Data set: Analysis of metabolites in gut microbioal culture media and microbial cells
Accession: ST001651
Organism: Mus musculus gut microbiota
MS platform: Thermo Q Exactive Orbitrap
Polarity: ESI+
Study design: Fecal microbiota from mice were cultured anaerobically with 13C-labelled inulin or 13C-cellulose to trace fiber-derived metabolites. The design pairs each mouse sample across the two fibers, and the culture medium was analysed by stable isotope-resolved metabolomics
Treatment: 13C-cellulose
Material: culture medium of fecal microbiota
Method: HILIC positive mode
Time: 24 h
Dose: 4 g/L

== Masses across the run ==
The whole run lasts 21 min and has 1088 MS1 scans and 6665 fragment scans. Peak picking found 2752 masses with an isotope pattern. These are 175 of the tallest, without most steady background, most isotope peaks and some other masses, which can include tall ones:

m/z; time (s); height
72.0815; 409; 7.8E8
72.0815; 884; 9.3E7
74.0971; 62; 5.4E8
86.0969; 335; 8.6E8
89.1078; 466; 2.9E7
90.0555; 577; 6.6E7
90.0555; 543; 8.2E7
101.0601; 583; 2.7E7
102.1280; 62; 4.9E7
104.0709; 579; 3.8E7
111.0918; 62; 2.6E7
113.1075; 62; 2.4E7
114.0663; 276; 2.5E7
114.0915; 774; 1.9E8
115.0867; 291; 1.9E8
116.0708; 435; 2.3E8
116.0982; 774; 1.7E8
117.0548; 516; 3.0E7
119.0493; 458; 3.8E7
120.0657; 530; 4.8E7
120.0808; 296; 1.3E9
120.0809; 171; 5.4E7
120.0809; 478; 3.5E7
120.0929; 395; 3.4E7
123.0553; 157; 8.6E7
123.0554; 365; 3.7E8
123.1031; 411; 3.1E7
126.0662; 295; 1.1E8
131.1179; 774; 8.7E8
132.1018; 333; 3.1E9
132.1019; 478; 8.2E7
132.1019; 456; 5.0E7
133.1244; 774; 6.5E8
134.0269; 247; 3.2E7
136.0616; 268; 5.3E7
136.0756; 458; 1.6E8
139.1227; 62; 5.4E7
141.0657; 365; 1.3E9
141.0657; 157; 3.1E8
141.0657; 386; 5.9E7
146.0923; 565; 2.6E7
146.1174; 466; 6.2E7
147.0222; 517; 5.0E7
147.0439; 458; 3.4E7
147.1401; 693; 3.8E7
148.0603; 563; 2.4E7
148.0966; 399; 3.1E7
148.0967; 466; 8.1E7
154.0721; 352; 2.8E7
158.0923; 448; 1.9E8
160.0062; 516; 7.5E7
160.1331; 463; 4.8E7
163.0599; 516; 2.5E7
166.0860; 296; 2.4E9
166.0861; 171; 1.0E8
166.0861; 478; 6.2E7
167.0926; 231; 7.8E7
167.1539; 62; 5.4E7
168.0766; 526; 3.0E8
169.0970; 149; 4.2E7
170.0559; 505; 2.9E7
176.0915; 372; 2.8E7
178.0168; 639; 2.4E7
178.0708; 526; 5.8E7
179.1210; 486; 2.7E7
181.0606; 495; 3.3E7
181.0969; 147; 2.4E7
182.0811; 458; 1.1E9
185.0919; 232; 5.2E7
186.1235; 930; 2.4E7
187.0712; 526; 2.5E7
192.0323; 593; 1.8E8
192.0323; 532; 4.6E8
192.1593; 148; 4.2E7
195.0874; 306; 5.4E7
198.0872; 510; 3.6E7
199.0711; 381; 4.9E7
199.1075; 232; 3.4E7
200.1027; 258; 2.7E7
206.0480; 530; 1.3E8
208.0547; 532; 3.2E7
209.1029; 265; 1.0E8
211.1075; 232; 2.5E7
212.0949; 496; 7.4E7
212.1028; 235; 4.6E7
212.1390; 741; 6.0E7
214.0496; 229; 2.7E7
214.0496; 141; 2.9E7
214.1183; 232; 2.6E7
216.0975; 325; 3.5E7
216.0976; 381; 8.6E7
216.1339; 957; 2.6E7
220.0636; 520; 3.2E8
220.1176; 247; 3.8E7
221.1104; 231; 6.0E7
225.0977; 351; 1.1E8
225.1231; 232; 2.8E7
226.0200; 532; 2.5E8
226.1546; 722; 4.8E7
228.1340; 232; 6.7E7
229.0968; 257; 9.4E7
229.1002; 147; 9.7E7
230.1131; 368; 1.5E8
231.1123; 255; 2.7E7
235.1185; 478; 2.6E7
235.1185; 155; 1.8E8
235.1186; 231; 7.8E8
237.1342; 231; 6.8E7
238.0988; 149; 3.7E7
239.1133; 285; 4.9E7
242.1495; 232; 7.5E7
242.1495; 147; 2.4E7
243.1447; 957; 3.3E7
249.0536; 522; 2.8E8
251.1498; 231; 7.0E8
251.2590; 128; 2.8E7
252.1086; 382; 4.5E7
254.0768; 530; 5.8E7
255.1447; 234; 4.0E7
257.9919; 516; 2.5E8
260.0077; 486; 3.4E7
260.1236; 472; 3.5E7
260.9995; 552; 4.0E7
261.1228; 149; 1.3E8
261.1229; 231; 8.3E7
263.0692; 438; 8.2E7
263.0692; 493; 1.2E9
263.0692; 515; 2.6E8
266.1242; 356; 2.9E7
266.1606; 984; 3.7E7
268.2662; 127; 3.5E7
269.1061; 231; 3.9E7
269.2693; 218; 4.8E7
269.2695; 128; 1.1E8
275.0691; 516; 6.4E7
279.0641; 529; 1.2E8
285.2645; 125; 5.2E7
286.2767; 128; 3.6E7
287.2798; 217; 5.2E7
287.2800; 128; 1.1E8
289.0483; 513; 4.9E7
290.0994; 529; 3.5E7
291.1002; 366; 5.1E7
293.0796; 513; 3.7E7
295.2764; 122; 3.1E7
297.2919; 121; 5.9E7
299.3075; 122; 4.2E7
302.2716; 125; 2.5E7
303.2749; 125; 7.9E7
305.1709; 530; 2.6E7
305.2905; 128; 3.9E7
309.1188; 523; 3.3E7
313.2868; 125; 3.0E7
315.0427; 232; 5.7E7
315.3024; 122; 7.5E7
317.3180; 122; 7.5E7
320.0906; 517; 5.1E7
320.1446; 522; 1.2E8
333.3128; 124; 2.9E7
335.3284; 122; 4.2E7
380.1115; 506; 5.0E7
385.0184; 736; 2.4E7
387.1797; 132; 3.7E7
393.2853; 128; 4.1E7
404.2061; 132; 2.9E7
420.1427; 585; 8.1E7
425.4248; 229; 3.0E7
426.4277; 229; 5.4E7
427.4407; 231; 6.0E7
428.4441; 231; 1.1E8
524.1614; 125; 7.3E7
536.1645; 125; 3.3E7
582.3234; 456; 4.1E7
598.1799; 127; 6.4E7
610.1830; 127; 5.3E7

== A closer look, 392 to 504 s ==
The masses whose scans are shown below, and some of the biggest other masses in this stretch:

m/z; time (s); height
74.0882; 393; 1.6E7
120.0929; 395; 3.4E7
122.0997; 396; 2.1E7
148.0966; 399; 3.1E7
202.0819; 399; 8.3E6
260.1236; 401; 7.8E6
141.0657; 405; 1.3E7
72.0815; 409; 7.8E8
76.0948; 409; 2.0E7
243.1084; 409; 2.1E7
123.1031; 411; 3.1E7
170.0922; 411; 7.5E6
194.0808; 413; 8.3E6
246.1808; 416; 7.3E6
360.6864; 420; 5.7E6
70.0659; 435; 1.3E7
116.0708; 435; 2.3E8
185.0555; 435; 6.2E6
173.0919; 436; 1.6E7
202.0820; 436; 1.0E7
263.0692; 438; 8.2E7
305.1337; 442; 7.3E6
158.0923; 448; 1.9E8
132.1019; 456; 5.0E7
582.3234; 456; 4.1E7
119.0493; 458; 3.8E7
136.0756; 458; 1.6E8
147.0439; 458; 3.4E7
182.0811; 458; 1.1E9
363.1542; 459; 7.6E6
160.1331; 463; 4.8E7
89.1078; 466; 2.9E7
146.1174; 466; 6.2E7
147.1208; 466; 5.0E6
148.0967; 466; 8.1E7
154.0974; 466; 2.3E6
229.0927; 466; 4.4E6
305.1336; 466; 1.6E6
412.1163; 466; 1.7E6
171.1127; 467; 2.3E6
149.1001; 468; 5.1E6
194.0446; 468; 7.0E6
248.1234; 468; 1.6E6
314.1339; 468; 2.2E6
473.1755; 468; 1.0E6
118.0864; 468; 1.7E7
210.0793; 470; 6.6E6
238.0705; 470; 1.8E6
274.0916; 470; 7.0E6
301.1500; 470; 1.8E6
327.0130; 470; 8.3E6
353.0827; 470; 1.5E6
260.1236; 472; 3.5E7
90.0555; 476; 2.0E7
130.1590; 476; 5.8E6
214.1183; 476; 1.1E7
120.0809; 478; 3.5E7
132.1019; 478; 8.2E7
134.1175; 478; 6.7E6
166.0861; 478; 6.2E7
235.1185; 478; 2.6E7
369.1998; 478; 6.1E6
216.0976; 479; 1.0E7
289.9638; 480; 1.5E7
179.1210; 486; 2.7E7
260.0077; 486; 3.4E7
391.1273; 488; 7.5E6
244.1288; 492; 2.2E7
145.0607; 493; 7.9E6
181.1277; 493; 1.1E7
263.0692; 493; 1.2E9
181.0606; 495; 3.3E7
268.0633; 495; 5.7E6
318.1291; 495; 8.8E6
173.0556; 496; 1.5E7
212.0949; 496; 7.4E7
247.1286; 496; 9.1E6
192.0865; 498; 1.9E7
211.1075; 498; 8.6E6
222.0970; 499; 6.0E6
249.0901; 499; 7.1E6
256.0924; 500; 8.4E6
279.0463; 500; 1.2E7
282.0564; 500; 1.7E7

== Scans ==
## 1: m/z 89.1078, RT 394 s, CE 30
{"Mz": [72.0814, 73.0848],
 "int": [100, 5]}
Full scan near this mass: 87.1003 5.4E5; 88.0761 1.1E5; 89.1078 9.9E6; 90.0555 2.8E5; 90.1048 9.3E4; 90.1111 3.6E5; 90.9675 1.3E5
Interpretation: Likely formula C4H12N2 ([M+H]+, ion C4H13N2+). Likely class: Organonitrogen compounds.
Fragment ions:
  72.0814: C4H10N+ (NH3 lost)
Chance of each structure for C4H12N2 [M+H]+:
  0.45 Putrescine, NCCCCN
  0.55 none of these

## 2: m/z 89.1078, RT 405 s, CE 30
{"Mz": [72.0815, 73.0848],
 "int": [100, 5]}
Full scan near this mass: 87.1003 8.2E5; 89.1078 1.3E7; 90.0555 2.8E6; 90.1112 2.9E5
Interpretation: Likely formula C4H12N2 ([M+H]+, ion C4H13N2+). Likely class: Organonitrogen compounds.
Fragment ions:
  72.0815: C4H10N+ (NH3 lost)
Chance of each structure for C4H12N2 [M+H]+:
  0.45 Putrescine, NCCCCN
  0.55 none of these

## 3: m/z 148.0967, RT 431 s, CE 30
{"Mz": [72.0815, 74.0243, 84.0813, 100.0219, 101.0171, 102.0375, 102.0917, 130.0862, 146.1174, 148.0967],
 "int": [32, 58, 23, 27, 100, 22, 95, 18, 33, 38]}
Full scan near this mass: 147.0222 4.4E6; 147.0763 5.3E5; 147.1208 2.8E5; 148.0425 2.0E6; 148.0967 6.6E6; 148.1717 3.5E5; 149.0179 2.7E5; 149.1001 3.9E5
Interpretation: Composition C6H14NO3+; not identified further.
Fragment ions:
  148.0967: C6H14NO3+ precursor
  130.0862: C6H12NO2+ (H2O lost)
  102.0917: C5H12NO+ (CH2O2 lost)
  84.0813: C5H10N+ (CH2O2 + H2O lost)
  74.0243: C2H4NO2+ (C4H10O lost)
  72.0815: C4H10N+ (C2H4O3 lost)

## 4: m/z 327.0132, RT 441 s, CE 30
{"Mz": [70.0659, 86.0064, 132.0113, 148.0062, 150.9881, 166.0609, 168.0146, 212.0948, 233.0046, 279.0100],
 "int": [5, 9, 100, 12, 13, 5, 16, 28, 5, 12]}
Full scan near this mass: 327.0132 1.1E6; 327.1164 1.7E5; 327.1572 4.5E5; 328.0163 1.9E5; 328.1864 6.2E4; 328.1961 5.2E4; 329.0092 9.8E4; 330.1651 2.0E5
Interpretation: Likely formula C9H14N2O5S3 ([M+H]+, ion C9H15N2O5S3+). Likely class: Carboxylic acids and derivatives.
Fragment ions:
  279.0100: C8H11N2O5S2+ (CH4S lost)
  233.0046: C7H9N2O3S2+ (C2H6O2S lost)
  168.0146: C4H10NO2S2+
  150.9881: C4H7O2S2+
  148.0062: C4H6NO3S+
  132.0113: C4H6NO2S+
  86.0064: C3H4NS+
  70.0659: C4H8N+

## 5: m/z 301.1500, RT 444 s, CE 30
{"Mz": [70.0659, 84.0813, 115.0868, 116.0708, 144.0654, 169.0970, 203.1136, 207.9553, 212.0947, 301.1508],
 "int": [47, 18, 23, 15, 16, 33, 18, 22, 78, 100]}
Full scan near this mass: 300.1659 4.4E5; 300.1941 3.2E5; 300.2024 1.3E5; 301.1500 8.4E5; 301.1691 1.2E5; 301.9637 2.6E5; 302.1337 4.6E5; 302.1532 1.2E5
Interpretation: Tentative composition C12H21N4O5+.
Fragment ions:
  301.1508: C12H21N4O5+ precursor
  203.1136: C7H15N4O3+ (C5H6O2 lost)
  169.0970: C8H13N2O2+
  144.0654: C6H10NO3+
  116.0708: C5H10NO2+
  115.0868: C5H11N2O+
  84.0813: C5H10N+
  70.0659: C4H8N+

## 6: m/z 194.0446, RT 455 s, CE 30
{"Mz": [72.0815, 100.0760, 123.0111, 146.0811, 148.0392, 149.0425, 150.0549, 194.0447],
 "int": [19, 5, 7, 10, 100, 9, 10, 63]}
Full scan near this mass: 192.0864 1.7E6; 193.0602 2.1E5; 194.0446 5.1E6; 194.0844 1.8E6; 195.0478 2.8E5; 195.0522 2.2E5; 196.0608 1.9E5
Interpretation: [M+H]+ of C9H7NO4, probably Dopachrome, O=C1C=C2CC(C(=O)O)NC2=CC1=O.
Fragment ions:
  194.0447: C9H8NO4+ precursor
  150.0549: C8H8NO2+ (CO2 lost)
  148.0392: C8H6NO2+ (CH2O2 lost)
Chance of each structure for C9H7NO4 [M+H]+:
  0.71 Dopachrome, O=C1C=C2CC(C(=O)O)NC2=CC1=O
  0.29 none of these

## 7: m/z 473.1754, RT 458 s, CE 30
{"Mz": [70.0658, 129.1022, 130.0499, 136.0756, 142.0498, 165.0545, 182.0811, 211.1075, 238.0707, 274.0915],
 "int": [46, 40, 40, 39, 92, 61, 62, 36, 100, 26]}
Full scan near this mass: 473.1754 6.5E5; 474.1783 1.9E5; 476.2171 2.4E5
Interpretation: Ranked ion formulas (unconfirmed): C20H29N2O11+, score 0.39. Small ions: 142.0498 C6H8NO3+, 136.0756 C8H10NO+, 130.0499 C5H8NO3+, 129.1022 C6H13N2O+, 70.0658 C4H8N+.

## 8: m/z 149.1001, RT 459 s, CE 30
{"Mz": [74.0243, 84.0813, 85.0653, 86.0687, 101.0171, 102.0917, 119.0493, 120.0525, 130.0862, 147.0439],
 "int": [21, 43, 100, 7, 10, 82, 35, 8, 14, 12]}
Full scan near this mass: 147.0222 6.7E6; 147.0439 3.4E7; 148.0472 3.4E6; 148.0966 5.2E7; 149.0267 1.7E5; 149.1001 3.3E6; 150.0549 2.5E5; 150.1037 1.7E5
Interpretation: Composition C6H14NO3+; not identified further. What was isolated is the M+1 isotope of that ion.

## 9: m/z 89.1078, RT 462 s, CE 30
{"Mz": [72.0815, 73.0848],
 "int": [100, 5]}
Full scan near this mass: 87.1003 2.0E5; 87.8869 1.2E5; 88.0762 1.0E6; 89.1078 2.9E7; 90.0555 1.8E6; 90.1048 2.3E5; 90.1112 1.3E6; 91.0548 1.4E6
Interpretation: Likely formula C4H12N2 ([M+H]+, ion C4H13N2+). Likely class: Organonitrogen compounds.
Fragment ions:
  72.0815: C4H10N+ (NH3 lost)
Chance of each structure for C4H12N2 [M+H]+:
  0.11 Putrescine, NCCCCN
  0.05 1,1-Dimethylethylenediamine, CN(C)CCN
  0.03 N-Ethylethylenediamine, CCNCCN
  0.81 none of these

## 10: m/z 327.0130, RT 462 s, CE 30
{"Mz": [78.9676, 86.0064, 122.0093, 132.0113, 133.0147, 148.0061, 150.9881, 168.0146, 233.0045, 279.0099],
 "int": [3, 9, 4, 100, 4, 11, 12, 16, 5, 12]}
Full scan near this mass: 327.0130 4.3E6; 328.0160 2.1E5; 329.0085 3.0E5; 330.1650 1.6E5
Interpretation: Likely formula C9H14N2O5S3 ([M+H]+, ion C9H15N2O5S3+). Likely class: Carboxylic acids and derivatives.
Fragment ions:
  279.0099: C8H11N2O5S2+ (CH4S lost)
  233.0045: C7H9N2O3S2+ (C2H6O2S lost)
  168.0146: C4H10NO2S2+
  150.9881: C4H7O2S2+
  148.0061: C4H6NO3S+
  132.0113: C4H6NO2S+
  86.0064: C3H4NS+

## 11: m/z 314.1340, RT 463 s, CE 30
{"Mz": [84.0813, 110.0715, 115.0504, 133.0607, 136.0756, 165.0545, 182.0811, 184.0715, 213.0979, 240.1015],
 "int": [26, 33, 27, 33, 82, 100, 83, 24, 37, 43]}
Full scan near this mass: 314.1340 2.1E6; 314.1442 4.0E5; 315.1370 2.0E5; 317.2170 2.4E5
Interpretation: Tentative composition C13H20N3O6+.
Fragment ions:
  184.0715: C7H10N3O3+
  182.0811: C9H12NO3+
  165.0545: C9H9O3+
  136.0756: C8H10NO+
  133.0607: C4H9N2O3+
  115.0504: C4H7N2O2+
  110.0715: C5H8N3+
  84.0813: C5H10N+

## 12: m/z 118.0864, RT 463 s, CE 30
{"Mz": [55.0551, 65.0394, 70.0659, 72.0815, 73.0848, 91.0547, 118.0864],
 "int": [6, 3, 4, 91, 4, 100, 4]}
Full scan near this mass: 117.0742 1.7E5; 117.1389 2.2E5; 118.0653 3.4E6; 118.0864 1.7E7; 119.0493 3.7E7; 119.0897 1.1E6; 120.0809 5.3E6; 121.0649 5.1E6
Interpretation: Composition C5H12NO2+; not identified further. Much of the strong signal is not assigned to this ion.

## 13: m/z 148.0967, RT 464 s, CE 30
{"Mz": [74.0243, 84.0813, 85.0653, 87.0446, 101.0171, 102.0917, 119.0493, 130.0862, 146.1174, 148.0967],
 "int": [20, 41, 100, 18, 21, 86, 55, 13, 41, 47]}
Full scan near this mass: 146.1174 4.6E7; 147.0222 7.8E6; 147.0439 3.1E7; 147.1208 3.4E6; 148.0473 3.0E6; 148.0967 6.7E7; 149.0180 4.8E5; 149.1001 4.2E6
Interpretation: Composition C6H14NO3+; not identified further.
Fragment ions:
  148.0967: C6H14NO3+ precursor
  130.0862: C6H12NO2+ (H2O lost)
  102.0917: C5H12NO+ (CH2O2 lost)
  87.0446: C4H7O2+ (C2H7NO lost)
  85.0653: C5H9O+ (CH5NO2 lost)
  84.0813: C5H10N+ (CH2O2 + H2O lost)
  74.0243: C2H4NO2+ (C4H10O lost)

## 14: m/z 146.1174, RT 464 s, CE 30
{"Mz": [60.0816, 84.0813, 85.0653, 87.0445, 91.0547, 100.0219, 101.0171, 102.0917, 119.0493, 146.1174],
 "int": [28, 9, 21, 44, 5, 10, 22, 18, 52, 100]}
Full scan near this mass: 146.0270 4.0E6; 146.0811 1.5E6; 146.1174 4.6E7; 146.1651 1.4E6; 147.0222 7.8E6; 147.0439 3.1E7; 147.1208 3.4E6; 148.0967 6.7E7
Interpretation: Composition C7H16NO2+; not identified further.
Fragment ions:
  146.1174: C7H16NO2+ precursor
  102.0917: C5H12NO+ (C2H4O lost)
  87.0445: C4H7O2+ (C3H9N lost)
  85.0653: C5H9O+ (C2H7NO lost)
  84.0813: C5H10N+ (C2H6O2 lost)
  60.0816: C3H10N+ (C4H6O2 lost)

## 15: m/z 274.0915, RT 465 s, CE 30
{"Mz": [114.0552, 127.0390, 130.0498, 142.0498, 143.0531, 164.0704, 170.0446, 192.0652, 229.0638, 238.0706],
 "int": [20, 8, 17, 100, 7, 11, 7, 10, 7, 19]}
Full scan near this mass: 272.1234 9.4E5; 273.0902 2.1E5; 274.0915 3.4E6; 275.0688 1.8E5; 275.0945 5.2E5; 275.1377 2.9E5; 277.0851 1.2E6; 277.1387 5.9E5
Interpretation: Tentative composition C11H16NO7+.
Fragment ions:
  238.0706: C11H12NO5+ (2 H2O lost)
  192.0652: C10H10NO3+
  170.0446: C7H8NO4+
  164.0704: C9H10NO2+
  142.0498: C6H8NO3+
  130.0498: C5H8NO3+
  127.0390: C6H7O3+
  114.0552: C5H8NO2+

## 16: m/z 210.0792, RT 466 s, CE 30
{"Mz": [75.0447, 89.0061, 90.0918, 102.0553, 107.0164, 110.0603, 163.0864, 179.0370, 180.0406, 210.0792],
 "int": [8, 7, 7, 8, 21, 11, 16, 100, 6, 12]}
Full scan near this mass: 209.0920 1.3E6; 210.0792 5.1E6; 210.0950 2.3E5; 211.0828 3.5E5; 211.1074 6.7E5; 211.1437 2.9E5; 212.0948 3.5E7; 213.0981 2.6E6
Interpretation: [M+H]+ of C7H15NO4S; best candidate, uncertain: CNC(CSCC(O)CO)C(=O)O. Likely class: Carboxylic acids and derivatives.
Fragment ions:
  210.0792: C7H16NO4S+ precursor
  179.0370: C6H11O4S+ (CH5N lost)
  110.0603: C6H8NO+
  107.0164: C3H7O2S+
  102.0553: C4H8NO2+
  90.0918: C4H12NO+
  89.0061: C3H5OS+
  75.0447: C3H7O2+
Chance of each structure for C7H15NO4S [M+H]+:
  0.53 CNC(CSCC(O)CO)C(=O)O
  0.47 none of these

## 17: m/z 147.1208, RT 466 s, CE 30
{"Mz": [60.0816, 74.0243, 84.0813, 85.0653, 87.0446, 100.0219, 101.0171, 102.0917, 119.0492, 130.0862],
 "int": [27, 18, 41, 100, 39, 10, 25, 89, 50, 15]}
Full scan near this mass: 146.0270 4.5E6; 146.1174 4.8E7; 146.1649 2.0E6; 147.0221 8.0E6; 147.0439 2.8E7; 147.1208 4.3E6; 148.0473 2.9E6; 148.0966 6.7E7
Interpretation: Composition C7H16NO2+; not identified further. What was isolated is the M+1 isotope of that ion. The spectrum may be mixed.

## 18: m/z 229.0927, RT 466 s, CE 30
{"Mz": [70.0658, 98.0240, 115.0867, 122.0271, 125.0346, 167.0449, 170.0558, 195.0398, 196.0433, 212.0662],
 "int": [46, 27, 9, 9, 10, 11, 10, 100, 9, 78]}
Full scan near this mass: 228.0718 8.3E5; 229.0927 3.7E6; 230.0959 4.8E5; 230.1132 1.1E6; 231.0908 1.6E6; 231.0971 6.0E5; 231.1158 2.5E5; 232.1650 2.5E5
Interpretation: Tentative composition C8H13N4O4+.
Fragment ions:
  212.0662: C8H10N3O4+ (NH3 lost)
  170.0558: C6H8N3O3+ (C2H5NO lost)
  167.0449: C7H7N2O3+ (CH6N2O lost)
  125.0346: C5H5N2O2+
  115.0867: C5H11N2O+
  98.0240: C4H4NO2+
  70.0658: C4H8N+

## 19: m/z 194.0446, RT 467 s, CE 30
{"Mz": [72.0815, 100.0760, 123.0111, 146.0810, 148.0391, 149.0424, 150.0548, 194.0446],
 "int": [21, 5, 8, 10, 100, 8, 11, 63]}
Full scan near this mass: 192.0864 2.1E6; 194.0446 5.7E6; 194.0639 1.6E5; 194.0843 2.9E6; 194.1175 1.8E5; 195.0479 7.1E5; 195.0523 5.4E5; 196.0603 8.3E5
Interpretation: [M+H]+ of C9H7NO4, probably Dopachrome, O=C1C=C2CC(C(=O)O)NC2=CC1=O.
Fragment ions:
  194.0446: C9H8NO4+ precursor
  150.0548: C8H8NO2+ (CO2 lost)
  148.0391: C8H6NO2+ (CH2O2 lost)
Chance of each structure for C9H7NO4 [M+H]+:
  0.71 Dopachrome, O=C1C=C2CC(C(=O)O)NC2=CC1=O
  0.29 none of these

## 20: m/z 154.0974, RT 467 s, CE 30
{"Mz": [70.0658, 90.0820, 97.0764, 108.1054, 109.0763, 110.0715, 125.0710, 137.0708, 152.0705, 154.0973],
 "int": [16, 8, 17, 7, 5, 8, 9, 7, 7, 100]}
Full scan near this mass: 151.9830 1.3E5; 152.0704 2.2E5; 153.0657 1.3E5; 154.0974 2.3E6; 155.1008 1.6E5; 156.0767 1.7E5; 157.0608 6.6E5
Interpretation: Likely formula C7H11N3O ([M+H]+, ion C7H12N3O+).
Fragment ions:
  154.0973: C7H12N3O+ precursor
  137.0708: C7H9N2O+ (NH3 lost)
  125.0710: C6H9N2O+ (CH3N lost)
  110.0715: C5H8N3+ (C2H4O lost)
  109.0763: C6H9N2+ (CH3NO lost)
  97.0764: C5H9N2+ (C2H3NO lost)
  70.0658: C4H8N+ (C3H4N2O lost)

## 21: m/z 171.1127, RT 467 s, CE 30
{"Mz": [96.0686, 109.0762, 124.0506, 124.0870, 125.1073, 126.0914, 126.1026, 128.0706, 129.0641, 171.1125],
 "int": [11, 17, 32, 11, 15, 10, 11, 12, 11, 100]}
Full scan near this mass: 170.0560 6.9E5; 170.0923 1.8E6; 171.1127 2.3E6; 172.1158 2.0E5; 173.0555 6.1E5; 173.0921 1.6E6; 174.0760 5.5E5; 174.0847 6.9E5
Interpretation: Likely formula C8H14N2O2 ([M+H]+, ion C8H15N2O2+).
Fragment ions:
  171.1125: C8H15N2O2+ precursor
  128.0706: C6H10NO2+ (C2H5N lost)
  126.0914: C7H12NO+ (CH3NO lost)
  125.1073: C7H13N2+ (CH2O2 lost)
  109.0762: C6H9N2+ (C2H6O2 lost)

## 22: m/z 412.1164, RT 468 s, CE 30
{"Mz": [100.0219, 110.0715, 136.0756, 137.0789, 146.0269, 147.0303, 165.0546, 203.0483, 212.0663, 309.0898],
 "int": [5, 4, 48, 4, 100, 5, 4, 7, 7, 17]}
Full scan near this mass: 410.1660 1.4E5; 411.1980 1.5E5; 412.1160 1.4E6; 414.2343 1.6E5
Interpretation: Ranked ion formulas (unconfirmed): C17H22N3O7S+, score 0.58. If right, neutral C17H21N3O7S, [M+H]+. Under C17H22N3O7S+: fragment formulas: 309.0898 C14H17N2O4S+, 212.0663 C8H10N3O4+, 203.0483 C7H11N2O3S+, 165.0546 C9H9O3+, 146.0269 C5H8NO2S+, 136.0756 C8H10NO+, 110.0715 C5H8N3+, 100.0219 C4H6NS+.

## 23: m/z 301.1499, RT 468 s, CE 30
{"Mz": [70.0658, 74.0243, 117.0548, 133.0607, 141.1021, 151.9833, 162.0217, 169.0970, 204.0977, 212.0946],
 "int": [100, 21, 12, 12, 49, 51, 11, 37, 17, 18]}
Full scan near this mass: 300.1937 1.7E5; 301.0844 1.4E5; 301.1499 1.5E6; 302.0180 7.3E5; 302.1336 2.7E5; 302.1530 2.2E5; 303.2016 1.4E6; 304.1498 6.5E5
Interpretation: Tentatively Pro-Ala-Asn, CC(NC(=O)C1CCCN1)C(=O)NC(CC(N)=O)C(=O)O or a related isomer (C12H20N4O5, [M+H]+).
Fragment ions:
  204.0977: C7H14N3O4+ (C5H7NO lost)
  169.0970: C8H13N2O2+
  141.1021: C7H13N2O+
  133.0607: C4H9N2O3+
  117.0548: C5H9O3+
  74.0243: C2H4NO2+
  70.0658: C4H8N+
Chance of each structure for C12H20N4O5 [M+H]+:
  0.50 Pro-Ala-Asn, CC(NC(=O)C1CCCN1)C(=O)NC(CC(N)=O)C(=O)O
  0.50 none of these

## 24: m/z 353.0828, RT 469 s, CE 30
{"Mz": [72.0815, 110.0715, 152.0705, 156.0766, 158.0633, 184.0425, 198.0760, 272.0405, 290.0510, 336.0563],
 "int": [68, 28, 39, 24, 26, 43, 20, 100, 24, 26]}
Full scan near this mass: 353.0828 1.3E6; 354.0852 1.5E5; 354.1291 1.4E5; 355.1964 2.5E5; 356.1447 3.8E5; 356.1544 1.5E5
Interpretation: Ranked ion formulas (unconfirmed): C12H21N2O6S2+, score 0.54. Under C12H21N2O6S2+: fragment formulas: 336.0563 C12H18NO6S2+, 290.0510 C11H16NO4S2+, 272.0405 C11H14NO3S2+, 198.0760 C9H12NO4+, 184.0425 C8H10NO2S+, 158.0633 C7H12NOS+, 152.0705 C8H10NO2+, 72.0815 C4H10N+. Losses from the precursor: NH3 to 336.0563.

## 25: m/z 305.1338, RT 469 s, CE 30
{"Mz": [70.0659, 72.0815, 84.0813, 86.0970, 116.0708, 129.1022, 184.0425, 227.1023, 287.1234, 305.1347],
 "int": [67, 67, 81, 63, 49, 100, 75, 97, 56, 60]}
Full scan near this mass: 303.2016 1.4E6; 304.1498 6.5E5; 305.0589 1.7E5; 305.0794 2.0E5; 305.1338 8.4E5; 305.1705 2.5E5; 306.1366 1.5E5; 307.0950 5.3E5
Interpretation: Tentative composition C12H21N2O7+. The call may need more than this one scan.
Fragment ions:
  305.1347: C12H21N2O7+ precursor
  287.1234: C12H19N2O6+ (H2O lost)
  227.1023: C10H15N2O4+ (C2H6O3 lost)
  129.1022: C6H13N2O+
  116.0708: C5H10NO2+
  86.0970: C5H12N+
  84.0813: C5H10N+
  72.0815: C4H10N+
  70.0659: C4H8N+
Chance of each structure for C12H20N2O7 [M+H]+:
  0.07 Deoxyfructosazine, OCC(O)C(O)Cc1cnc(C(O)C(O)C(O)CO)cn1
  0.06 OCC(O)C(O)Cc1cncc(C(O)C(O)C(O)CO)n1
  0.87 none of these

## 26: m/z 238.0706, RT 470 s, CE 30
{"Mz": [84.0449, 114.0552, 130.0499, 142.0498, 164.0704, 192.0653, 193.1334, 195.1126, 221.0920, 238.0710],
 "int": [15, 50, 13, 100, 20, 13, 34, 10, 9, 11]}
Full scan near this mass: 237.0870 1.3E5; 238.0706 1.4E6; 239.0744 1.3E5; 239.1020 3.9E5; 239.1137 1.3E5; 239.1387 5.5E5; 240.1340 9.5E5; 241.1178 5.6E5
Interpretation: Appears at about the same time as scan 15, whose fragments include this mass, so it may be a piece formed before the scan. Without that clue: Tentatively O=C(CN1C(=O)CCC1C(=O)O)c1ccco1 or a related isomer (C11H11NO5, [M+H]+).
Fragment ions:
  238.0710: C11H12NO5+ precursor
  192.0653: C10H10NO3+ (CH2O2 lost)
  164.0704: C9H10NO2+ (C2H2O3 lost)
  142.0498: C6H8NO3+ (C5H4O2 lost)
  130.0499: C5H8NO3+
  114.0552: C5H8NO2+
  84.0449: C4H6NO+
Chance of each structure for C11H11NO5 [M+H]+:
  0.36 O=C(CN1C(=O)CCC1C(=O)O)c1ccco1
  0.64 none of these

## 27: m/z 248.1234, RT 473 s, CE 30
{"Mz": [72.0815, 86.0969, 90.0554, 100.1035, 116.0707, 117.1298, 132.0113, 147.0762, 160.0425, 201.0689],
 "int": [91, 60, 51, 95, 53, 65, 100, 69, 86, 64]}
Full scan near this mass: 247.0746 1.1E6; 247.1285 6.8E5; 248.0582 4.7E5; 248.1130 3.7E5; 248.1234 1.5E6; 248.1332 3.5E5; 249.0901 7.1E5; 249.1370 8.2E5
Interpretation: Likely formula C9H17N3O5 ([M+H]+, ion C9H18N3O5+). Likely class: Carboxylic acids and derivatives.
Fragment ions:
  147.0762: C5H11N2O3+
  116.0707: C5H10NO2+
  90.0554: C3H8NO2+
  86.0969: C5H12N+
  72.0815: C4H10N+
Chance of each structure for C9H17N3O5 [M+H]+:
  0.14 H-thr-gln-oh, CC(O)C(N)C(=O)NC(CCC(N)=O)C(=O)O
  0.86 none of these

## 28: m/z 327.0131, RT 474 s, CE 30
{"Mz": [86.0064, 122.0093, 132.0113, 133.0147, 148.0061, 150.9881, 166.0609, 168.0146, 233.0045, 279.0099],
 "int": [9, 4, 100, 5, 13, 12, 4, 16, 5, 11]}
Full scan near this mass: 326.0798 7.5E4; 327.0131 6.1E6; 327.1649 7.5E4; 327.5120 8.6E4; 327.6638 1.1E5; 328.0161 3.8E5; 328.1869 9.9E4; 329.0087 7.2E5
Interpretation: Likely formula C9H14N2O5S3 ([M+H]+, ion C9H15N2O5S3+).
Fragment ions:
  279.0099: C8H11N2O5S2+ (CH4S lost)
  233.0045: C7H9N2O3S2+ (C2H6O2S lost)
  168.0146: C4H10NO2S2+
  150.9881: C4H7O2S2+
  148.0061: C4H6NO3S+
  132.0113: C4H6NO2S+
  86.0064: C3H4NS+

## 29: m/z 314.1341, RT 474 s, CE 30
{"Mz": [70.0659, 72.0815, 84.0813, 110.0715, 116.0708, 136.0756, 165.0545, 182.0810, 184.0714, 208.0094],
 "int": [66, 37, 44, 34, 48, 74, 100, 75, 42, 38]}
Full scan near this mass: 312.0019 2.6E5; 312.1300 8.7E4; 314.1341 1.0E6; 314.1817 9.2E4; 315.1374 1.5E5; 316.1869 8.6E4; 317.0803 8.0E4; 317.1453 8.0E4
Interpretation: Ranked ion formulas (unconfirmed): C13H20N3O6+, score 0.61. If right, neutral C13H19N3O6, [M+H]+. Under C13H20N3O6+: assigned ions: 184.0714 C7H10N3O3+, 182.0810 C9H12NO3+, 165.0545 C9H9O3+, 136.0756 C8H10NO+, 116.0708 C5H10NO2+, 110.0715 C5H8N3+, 84.0813 C5H10N+, 72.0815 C4H10N+, 70.0659 C4H8N+.

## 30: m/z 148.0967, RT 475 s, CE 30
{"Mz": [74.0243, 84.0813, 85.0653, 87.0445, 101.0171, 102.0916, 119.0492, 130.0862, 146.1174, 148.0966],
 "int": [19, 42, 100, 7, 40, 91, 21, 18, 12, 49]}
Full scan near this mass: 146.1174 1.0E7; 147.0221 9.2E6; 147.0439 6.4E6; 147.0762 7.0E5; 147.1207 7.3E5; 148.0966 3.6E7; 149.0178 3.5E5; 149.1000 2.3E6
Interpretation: Composition C6H14NO3+; not identified further.
Fragment ions:
  148.0966: C6H14NO3+ precursor
  130.0862: C6H12NO2+ (H2O lost)
  102.0916: C5H12NO+ (CH2O2 lost)
  87.0445: C4H7O2+ (C2H7NO lost)
  85.0653: C5H9O+ (CH5NO2 lost)
  84.0813: C5H10N+ (CH2O2 + H2O lost)
  74.0243: C2H4NO2+ (C4H10O lost)

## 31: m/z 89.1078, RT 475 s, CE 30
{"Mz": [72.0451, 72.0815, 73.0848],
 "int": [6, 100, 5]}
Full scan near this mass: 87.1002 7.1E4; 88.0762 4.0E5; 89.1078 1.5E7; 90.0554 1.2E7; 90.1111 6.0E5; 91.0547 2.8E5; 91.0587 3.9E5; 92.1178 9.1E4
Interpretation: Likely formula C4H12N2 ([M+H]+, ion C4H13N2+). Likely class: Organonitrogen compounds.
Fragment ions:
  72.0815: C4H10N+ (NH3 lost)
Chance of each structure for C4H12N2 [M+H]+:
  0.45 Putrescine, NCCCCN
  0.55 none of these

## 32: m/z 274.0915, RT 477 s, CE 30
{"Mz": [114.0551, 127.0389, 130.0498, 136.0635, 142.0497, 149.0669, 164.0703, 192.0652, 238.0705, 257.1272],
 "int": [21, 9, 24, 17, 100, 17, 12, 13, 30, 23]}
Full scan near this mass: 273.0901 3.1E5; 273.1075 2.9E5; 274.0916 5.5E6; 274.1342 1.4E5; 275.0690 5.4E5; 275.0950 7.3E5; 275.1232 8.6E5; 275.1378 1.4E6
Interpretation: Tentative composition C11H16NO7+.
Fragment ions:
  238.0705: C11H12NO5+ (2 H2O lost)
  192.0652: C10H10NO3+
  164.0703: C9H10NO2+
  142.0497: C6H8NO3+
  130.0498: C5H8NO3+
  127.0389: C6H7O3+
  114.0551: C5H8NO2+

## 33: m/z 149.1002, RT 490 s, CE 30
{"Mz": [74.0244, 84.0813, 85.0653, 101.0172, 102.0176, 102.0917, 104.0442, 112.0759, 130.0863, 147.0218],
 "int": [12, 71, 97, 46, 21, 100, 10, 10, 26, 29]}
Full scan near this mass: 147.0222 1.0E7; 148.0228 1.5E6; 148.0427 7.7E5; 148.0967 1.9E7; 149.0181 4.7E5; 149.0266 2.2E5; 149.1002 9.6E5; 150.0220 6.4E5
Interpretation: Composition C6H14NO3+; not identified further. Likely class: Carboxylic acids and derivatives. What was isolated is the M+1 isotope of that ion.

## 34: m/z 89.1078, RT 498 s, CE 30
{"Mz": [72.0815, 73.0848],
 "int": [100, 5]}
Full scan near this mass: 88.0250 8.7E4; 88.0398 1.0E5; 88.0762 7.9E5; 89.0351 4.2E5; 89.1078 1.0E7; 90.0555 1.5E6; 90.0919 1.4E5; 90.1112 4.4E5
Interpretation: Likely formula C4H12N2 ([M+H]+, ion C4H13N2+). Likely class: Organonitrogen compounds.
Fragment ions:
  72.0815: C4H10N+ (NH3 lost)
Chance of each structure for C4H12N2 [M+H]+:
  0.11 Putrescine, NCCCCN
  0.05 1,1-Dimethylethylenediamine, CN(C)CCN
  0.03 N-Ethylethylenediamine, CCNCCN
  0.81 none of these

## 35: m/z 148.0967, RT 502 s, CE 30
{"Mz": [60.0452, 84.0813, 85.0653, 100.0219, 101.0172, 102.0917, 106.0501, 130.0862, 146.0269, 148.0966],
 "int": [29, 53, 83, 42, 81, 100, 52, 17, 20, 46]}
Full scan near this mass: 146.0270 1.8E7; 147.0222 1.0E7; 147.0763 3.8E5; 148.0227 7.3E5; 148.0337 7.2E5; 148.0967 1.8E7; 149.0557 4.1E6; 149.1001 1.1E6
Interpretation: Composition C6H14NO3+; not identified further. Likely class: Carboxylic acids and derivatives.
Fragment ions:
  148.0966: C6H14NO3+ precursor
  130.0862: C6H12NO2+ (H2O lost)
  106.0501: C3H8NO3+ (C3H6 lost)
  102.0917: C5H12NO+ (CH2O2 lost)
  85.0653: C5H9O+ (CH5NO2 lost)
  84.0813: C5H10N+ (CH2O2 + H2O lost)
  60.0452: C2H6NO+ (C4H8O2 lost)

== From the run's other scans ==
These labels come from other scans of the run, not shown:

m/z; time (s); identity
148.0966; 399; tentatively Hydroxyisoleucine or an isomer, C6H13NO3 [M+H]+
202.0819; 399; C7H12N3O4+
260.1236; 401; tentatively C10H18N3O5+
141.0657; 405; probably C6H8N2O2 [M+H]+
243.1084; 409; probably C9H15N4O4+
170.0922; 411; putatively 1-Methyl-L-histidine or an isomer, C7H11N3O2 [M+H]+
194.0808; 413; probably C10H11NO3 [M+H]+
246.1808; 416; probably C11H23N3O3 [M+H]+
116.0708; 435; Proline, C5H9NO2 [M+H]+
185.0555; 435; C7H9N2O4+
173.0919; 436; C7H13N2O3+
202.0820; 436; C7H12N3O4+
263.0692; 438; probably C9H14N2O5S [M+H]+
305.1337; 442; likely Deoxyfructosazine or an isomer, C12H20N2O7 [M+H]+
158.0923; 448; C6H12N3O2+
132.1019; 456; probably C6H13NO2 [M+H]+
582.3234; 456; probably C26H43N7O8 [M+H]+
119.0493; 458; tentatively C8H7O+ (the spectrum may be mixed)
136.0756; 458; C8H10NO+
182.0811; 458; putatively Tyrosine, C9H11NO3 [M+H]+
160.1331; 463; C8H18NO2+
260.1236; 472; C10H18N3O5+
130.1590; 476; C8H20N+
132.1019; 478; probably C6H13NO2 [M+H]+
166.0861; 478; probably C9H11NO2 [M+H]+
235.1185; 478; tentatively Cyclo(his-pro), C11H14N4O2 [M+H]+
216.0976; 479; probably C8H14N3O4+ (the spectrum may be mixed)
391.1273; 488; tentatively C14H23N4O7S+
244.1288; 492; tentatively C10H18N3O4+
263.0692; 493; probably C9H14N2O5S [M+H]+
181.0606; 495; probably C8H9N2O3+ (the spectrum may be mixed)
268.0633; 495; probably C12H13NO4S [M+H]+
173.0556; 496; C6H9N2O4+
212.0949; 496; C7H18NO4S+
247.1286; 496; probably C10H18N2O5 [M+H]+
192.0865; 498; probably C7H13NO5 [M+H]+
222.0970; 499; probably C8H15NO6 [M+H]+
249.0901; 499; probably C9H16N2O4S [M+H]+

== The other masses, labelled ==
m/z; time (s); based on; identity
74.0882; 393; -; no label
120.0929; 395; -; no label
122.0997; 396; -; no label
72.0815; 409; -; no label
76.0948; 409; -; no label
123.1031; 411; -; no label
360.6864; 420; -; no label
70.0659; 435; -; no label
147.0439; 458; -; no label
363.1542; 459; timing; probably [2M+H]+ of the molecule that gives 182.0811 (putatively Tyrosine)
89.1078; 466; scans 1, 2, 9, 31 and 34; probably C4H12N2 [M+H]+
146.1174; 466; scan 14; C7H16NO2+
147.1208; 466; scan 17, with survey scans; probably an isotope peak of 146.1174
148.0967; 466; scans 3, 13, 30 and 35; C6H14NO3+
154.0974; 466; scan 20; probably C7H11N3O [M+H]+
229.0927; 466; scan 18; tentatively C8H13N4O4+
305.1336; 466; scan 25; tentatively C12H21N2O7+
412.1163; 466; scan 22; no label
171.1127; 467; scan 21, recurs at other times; probably C8H14N2O2 [M+H]+ (perhaps background, or a peak's tail)
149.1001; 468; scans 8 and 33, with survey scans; probably an isotope peak of 148.0967
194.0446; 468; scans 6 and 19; likely Dopachrome, C9H7NO4 [M+H]+
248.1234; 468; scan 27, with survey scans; probably an isotope peak of 246.1266, and not the ion that its scan alone suggests
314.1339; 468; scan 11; tentatively C13H20N3O6+
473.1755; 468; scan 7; no label
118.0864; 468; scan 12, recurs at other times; probably C5H12NO2+ (the spectrum may be mixed) (perhaps background, or a peak's tail)
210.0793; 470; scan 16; tentatively CNC(CSCC(O)CO)C(=O)O, C7H15NO4S [M+H]+
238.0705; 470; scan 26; tentatively O=C(CN1C(=O)CCC1C(=O)O)c1ccco1 or an isomer, C11H11NO5 [M+H]+
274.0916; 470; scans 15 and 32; tentatively C11H16NO7+
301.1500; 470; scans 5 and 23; tentatively Pro-Ala-Asn or an isomer, C12H20N4O5 [M+H]+
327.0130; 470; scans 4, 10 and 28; probably C9H14N2O5S3 [M+H]+
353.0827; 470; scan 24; no label
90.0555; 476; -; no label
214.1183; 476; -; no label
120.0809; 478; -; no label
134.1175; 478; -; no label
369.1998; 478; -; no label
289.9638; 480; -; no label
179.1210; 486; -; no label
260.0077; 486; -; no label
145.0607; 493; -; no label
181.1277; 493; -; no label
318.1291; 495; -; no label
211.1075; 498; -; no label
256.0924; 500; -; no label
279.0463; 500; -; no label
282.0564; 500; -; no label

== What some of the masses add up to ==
- At 458 s, 2 masses probably come from one molecule, putatively Tyrosine (C9H11NO3): 182.0811 [M+H]+ and 363.1542 [2M+H]+.